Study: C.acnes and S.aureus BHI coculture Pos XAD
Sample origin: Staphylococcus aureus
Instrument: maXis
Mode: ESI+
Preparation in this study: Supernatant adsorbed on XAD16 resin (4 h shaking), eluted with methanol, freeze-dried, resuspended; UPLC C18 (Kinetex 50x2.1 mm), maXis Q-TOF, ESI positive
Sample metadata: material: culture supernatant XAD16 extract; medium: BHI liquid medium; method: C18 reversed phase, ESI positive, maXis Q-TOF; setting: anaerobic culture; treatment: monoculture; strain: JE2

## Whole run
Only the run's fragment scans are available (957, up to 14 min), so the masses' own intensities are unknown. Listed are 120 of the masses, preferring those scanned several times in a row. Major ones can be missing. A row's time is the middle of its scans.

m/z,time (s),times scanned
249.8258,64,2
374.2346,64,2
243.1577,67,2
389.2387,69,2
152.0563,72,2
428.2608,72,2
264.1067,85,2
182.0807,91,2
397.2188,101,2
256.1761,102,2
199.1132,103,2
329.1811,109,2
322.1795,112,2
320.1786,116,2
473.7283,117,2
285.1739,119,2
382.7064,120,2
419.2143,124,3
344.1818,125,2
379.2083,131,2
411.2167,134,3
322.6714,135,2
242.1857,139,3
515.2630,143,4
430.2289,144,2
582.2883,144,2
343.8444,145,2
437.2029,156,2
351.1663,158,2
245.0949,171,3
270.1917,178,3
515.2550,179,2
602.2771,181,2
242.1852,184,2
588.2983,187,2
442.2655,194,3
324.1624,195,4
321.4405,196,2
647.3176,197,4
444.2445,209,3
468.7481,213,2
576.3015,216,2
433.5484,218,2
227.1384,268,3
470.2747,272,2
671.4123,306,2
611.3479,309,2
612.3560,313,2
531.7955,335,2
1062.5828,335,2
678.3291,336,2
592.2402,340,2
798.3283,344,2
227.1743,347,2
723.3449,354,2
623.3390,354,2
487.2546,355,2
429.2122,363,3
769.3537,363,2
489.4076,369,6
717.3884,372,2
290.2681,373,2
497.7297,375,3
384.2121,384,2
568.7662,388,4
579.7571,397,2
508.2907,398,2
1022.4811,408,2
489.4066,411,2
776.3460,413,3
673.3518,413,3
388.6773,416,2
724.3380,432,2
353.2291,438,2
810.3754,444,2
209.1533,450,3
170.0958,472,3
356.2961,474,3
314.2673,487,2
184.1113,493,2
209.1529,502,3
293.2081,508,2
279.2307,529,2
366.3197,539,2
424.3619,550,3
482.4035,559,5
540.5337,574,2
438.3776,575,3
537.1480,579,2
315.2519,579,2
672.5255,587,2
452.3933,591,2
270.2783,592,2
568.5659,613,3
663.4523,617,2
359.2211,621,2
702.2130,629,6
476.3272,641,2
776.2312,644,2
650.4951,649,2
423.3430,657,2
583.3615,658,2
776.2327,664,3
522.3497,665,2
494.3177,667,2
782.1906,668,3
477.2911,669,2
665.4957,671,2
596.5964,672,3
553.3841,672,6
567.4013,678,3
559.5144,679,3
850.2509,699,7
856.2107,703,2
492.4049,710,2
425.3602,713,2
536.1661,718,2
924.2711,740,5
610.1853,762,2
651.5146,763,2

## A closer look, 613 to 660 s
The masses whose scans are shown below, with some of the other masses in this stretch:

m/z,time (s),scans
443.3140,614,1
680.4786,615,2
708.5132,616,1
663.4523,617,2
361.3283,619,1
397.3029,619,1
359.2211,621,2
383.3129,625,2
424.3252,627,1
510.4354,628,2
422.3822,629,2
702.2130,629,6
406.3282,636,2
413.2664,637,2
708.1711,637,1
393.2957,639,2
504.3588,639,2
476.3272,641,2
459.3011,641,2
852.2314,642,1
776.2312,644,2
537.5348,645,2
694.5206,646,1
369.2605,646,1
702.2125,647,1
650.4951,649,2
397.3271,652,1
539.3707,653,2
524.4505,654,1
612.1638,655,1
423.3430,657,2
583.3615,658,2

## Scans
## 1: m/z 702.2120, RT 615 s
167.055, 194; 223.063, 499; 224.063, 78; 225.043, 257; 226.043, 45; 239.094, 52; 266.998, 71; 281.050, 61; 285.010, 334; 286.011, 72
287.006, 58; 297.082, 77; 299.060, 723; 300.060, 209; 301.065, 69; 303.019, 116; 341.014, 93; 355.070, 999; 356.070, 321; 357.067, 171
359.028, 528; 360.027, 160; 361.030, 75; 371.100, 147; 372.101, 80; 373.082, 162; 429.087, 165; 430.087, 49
Reads as siloxane background ion. Confidence 0.95.

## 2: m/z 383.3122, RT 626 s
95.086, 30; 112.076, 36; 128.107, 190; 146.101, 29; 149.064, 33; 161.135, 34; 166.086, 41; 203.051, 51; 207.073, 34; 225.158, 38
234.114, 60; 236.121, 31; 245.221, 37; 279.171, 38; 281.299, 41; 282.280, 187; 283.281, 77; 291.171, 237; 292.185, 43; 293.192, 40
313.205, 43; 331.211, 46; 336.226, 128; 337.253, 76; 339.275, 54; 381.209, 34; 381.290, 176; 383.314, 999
By mass alone: 128.107 C7H14NO+, 112.076 C6H10NO+, 95.086 C7H11+. No confident formula. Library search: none.

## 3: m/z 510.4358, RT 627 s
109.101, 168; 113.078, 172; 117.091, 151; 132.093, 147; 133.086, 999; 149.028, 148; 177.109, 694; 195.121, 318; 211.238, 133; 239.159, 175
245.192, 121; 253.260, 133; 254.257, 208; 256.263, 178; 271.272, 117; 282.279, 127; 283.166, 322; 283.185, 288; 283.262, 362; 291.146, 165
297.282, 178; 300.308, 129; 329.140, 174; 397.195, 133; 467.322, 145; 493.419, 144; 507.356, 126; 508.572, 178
By mass alone: 133.086 C6H13O3+, 117.091 C6H13O2+, 109.101 C8H13+. Possible markers: 133.086 (polyethylene glycol unit). No confident formula. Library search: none.

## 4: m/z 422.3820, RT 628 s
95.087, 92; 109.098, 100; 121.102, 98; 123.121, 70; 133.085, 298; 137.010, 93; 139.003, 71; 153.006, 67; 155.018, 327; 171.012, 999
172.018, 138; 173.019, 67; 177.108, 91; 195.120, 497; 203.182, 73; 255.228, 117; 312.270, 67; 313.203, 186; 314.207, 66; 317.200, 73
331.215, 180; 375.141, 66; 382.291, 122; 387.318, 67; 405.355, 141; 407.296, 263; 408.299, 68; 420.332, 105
Precursor loses NH3 to 405.355. Tentative composition C23H52NO5+. This scan alone may not settle the call. Some main peaks are unassigned, so the spectrum may be mixed.

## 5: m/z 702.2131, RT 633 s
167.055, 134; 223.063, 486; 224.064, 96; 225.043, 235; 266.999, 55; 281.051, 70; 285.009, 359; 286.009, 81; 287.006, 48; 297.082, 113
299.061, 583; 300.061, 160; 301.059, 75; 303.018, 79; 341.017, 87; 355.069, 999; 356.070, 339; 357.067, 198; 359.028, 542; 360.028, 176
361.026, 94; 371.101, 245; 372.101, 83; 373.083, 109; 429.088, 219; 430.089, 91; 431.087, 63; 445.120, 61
Reads as siloxane background ion. Confidence 0.95.

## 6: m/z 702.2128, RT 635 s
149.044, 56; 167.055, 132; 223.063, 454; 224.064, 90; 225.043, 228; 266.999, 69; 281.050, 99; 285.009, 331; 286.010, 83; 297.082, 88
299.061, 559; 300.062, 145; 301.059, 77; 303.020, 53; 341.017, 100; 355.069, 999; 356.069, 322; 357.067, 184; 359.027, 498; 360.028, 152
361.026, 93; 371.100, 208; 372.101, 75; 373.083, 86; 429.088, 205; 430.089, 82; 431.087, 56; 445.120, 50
Reads as siloxane background ion. Confidence 0.95.

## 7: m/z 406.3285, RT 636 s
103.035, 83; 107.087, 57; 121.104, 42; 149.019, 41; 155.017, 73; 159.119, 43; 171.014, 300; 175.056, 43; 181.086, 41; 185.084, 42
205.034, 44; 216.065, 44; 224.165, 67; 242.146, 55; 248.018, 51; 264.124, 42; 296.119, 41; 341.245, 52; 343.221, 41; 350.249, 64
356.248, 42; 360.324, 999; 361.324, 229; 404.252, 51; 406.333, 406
Precursor loses CH2O2 to 360.324. Ranked ion formulas (unconfirmed): C25H44NO3+, score 0.10. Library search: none.

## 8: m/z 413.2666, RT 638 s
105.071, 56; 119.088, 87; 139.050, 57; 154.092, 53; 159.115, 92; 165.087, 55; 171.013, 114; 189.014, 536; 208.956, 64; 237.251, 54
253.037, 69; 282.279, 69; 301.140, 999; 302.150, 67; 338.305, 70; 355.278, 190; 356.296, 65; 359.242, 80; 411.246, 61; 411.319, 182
Fragment formulas: 301.140 C16H22NaO4+, 189.014 C8H6NaO4+, 159.115 C12H15+. [M+Na]+ of C24H38O4; a weak lead is Dioctyl Phthalate, CCCCCCCCOC(=O)c1ccccc1C(=O)OCCCCCCCC or something close to it. Confidence 0.63.
Candidates for C24H38O4 [M+Na]+, with the chance of each: Dioctyl Phthalate, CCCCCCCCOC(=O)c1ccccc1C(=O)OCCCCCCCC (0.43); Diisooctyl phthalate, CC(C)CCCCCOC(=O)c1ccccc1C(=O)OCCCCCC(C)C (0.07); other (0.50)

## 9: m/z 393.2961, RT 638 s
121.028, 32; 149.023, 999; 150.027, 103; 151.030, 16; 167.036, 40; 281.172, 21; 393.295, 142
Likely formula C22H42O4 ([M+Na]+, ion C22H42NaO4+).

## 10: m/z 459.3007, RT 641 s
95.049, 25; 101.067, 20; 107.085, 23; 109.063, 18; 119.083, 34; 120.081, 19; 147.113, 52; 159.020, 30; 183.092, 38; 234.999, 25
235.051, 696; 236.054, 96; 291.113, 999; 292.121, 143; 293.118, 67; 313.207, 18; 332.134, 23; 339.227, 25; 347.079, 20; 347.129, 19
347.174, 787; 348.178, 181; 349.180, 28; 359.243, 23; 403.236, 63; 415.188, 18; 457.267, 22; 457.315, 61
Likely formula C28H43O3P ([M+H]+, ion C28H44O3P+). Confidence 0.90.
Candidates for C28H43O3P [M+H]+, with the chance of each: bis(2,4-ditert-butylphenyl) hydrogen phosphite, CC(C)(C)c1ccc(OP(O)Oc2ccc(C(C)(C)C)cc2C(C)(C)C)c(C(C)(C)C)c1 (0.49); bis(3,5-ditert-butylphenyl) hydrogen phosphite, CC(C)(C)c1cc(OP(O)Oc2cc(C(C)(C)C)cc(C(C)(C)C)c2)cc(C(C)(C)C)c1 (0.03); bis(3,4-ditert-butylphenyl) hydrogen phosphite, CC(C)(C)c1ccc(OP(O)Oc2ccc(C(C)(C)C)c(C(C)(C)C)c2)cc1C(C)(C)C (0.03); other (0.45)

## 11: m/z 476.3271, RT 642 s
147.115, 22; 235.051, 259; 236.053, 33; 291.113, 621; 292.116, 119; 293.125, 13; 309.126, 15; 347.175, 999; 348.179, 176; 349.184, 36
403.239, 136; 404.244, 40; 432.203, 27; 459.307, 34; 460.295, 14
Elutes with scan 10, and the two masses fit one molecule, C28H43O3P, as [M+H]+ there and [M+NH4]+ here. Tentatively bis(2,4-ditert-butylphenyl) hydrogen phosphite, CC(C)(C)c1ccc(OP(O)Oc2ccc(C(C)(C)C)cc2C(C)(C)C)c(C(C)(C)C)c1 (C28H43O3P, [M+NH4]+). Confidence 0.59. Likely class: Benzene and substituted derivatives.
Candidates for C28H43O3P [M+NH4]+, with the chance of each: bis(2,4-ditert-butylphenyl) hydrogen phosphite, CC(C)(C)c1ccc(OP(O)Oc2ccc(C(C)(C)C)cc2C(C)(C)C)c(C(C)(C)C)c1 (0.59); other (0.41)

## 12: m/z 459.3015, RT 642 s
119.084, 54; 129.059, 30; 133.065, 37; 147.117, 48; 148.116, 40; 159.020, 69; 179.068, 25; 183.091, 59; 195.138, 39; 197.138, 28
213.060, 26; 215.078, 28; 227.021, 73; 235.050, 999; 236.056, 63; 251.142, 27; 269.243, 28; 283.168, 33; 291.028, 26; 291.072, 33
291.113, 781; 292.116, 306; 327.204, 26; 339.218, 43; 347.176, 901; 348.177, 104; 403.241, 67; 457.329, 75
Appears at about the same time as scan 11, and the two masses fit one molecule, C28H43O3P, as [M+NH4]+ there and [M+H]+ here. So this ion is probably C28H44O3P+.
Candidates for C28H43O3P [M+H]+, with the chance of each: bis(2,4-ditert-butylphenyl) hydrogen phosphite, CC(C)(C)c1ccc(OP(O)Oc2ccc(C(C)(C)C)cc2C(C)(C)C)c(C(C)(C)C)c1 (0.49); bis(3,5-ditert-butylphenyl) hydrogen phosphite, CC(C)(C)c1cc(OP(O)Oc2cc(C(C)(C)C)cc(C(C)(C)C)c2)cc(C(C)(C)C)c1 (0.03); bis(3,4-ditert-butylphenyl) hydrogen phosphite, CC(C)(C)c1ccc(OP(O)Oc2ccc(C(C)(C)C)c(C(C)(C)C)c2)cc1C(C)(C)C (0.03); other (0.45)

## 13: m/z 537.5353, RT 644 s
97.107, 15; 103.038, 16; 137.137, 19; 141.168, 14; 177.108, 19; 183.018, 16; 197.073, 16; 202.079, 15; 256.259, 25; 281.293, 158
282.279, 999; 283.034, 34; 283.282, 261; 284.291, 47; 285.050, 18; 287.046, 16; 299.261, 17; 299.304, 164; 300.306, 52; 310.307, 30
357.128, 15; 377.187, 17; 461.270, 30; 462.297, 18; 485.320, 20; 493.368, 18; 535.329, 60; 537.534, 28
[M+H]+ of C34H68N2O2; a weak lead is N-[2-(hexadecanoylamino)ethyl]hexadecanamide, CCCCCCCCCCCCCCCC(=O)NCCNC(=O)CCCCCCCCCCCCCCC or something close to it. This scan alone may not settle the call. Confidence 0.53.

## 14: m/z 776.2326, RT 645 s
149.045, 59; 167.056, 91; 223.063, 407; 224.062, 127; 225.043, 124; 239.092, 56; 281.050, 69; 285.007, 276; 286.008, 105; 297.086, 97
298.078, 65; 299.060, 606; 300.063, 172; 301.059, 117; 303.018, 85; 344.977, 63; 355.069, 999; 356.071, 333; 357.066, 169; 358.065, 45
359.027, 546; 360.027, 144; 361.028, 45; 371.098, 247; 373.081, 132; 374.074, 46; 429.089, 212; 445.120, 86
Reads as siloxane background ion. Confidence 0.95.

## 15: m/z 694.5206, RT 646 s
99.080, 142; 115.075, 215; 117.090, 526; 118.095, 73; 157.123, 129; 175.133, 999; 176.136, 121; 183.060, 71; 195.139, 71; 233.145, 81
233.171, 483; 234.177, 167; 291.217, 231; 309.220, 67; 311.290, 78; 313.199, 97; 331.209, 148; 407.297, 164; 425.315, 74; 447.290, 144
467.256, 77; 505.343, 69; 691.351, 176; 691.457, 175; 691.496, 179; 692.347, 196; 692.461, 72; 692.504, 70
No confident formula. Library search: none.

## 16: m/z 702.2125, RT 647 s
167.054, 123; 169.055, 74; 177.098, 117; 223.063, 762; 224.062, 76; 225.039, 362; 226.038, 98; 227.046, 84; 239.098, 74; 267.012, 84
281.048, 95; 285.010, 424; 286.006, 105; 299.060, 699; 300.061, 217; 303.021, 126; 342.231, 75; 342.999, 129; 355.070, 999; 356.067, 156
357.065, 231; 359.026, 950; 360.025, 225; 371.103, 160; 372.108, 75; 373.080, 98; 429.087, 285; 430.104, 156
Reads as siloxane background ion. Confidence 0.95.

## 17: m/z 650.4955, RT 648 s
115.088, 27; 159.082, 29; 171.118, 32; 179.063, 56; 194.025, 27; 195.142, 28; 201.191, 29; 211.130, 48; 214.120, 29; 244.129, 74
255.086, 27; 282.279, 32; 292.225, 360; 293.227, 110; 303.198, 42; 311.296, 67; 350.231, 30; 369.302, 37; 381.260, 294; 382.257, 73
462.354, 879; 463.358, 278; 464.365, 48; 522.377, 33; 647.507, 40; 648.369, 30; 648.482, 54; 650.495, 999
Likely formula C36H69NO7 ([M+Na]+, ion C36H69NNaO7+). Confidence 0.90.

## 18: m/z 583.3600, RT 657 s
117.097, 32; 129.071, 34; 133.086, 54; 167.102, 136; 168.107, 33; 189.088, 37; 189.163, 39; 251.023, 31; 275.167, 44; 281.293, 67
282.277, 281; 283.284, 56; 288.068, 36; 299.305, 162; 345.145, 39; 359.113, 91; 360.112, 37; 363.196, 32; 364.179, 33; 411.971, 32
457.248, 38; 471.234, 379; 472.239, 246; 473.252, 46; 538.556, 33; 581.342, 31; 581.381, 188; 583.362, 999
Tentative composition C33H52NaO7+.

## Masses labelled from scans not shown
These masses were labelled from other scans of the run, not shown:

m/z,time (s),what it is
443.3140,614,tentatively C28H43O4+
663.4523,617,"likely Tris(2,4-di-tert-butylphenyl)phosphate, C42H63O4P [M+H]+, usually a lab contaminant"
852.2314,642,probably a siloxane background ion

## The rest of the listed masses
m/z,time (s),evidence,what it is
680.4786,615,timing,"probably [M+NH4]+ of the molecule that gives 663.4523 (likely Tris(2,4-di-tert-butylphenyl)phosphate), usually a lab contaminant"
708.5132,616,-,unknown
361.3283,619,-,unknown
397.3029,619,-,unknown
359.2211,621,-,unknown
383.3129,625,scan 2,unknown
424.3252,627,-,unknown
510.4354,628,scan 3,unknown
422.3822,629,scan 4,tentatively C23H52NO5+ (the spectrum may be mixed)
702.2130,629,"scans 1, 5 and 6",probably a siloxane background ion
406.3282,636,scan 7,unknown
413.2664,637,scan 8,"tentatively Dioctyl Phthalate or an isomer, C24H38O4 [M+Na]+, usually a lab contaminant"
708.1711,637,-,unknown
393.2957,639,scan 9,probably C22H42O4 [M+Na]+
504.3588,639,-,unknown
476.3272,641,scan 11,"tentatively bis(2,4-ditert-butylphenyl) hydrogen phosphite, C28H43O3P [M+NH4]+, usually a lab contaminant"
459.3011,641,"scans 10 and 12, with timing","probably [M+H]+ of the molecule that gives 476.3272 (C28H43O3P), usually a lab contaminant"
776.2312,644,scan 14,probably a siloxane background ion
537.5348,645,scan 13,"tentatively N-[2-(hexadecanoylamino)ethyl]hexadecanamide or an isomer, C34H68N2O2 [M+H]+, usually a lab contaminant"
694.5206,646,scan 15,unknown
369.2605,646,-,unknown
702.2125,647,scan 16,probably a siloxane background ion
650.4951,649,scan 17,probably C36H69NO7 [M+Na]+
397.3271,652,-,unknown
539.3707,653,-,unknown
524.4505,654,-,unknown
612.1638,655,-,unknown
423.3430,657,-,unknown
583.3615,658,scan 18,tentatively C33H52NaO7+

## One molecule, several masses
- At 617 s, 2 masses probably come from one molecule, likely Tris(2,4-di-tert-butylphenyl)phosphate (C42H63O4P), usually a lab contaminant: 663.4523 [M+H]+ and 680.4786 [M+NH4]+.
- At 641 s, 2 masses probably come from one molecule, tentatively bis(2,4-ditert-butylphenyl) hydrogen phosphite (C28H43O3P), usually a lab contaminant: 476.3272 [M+NH4]+ and 459.3011 [M+H]+.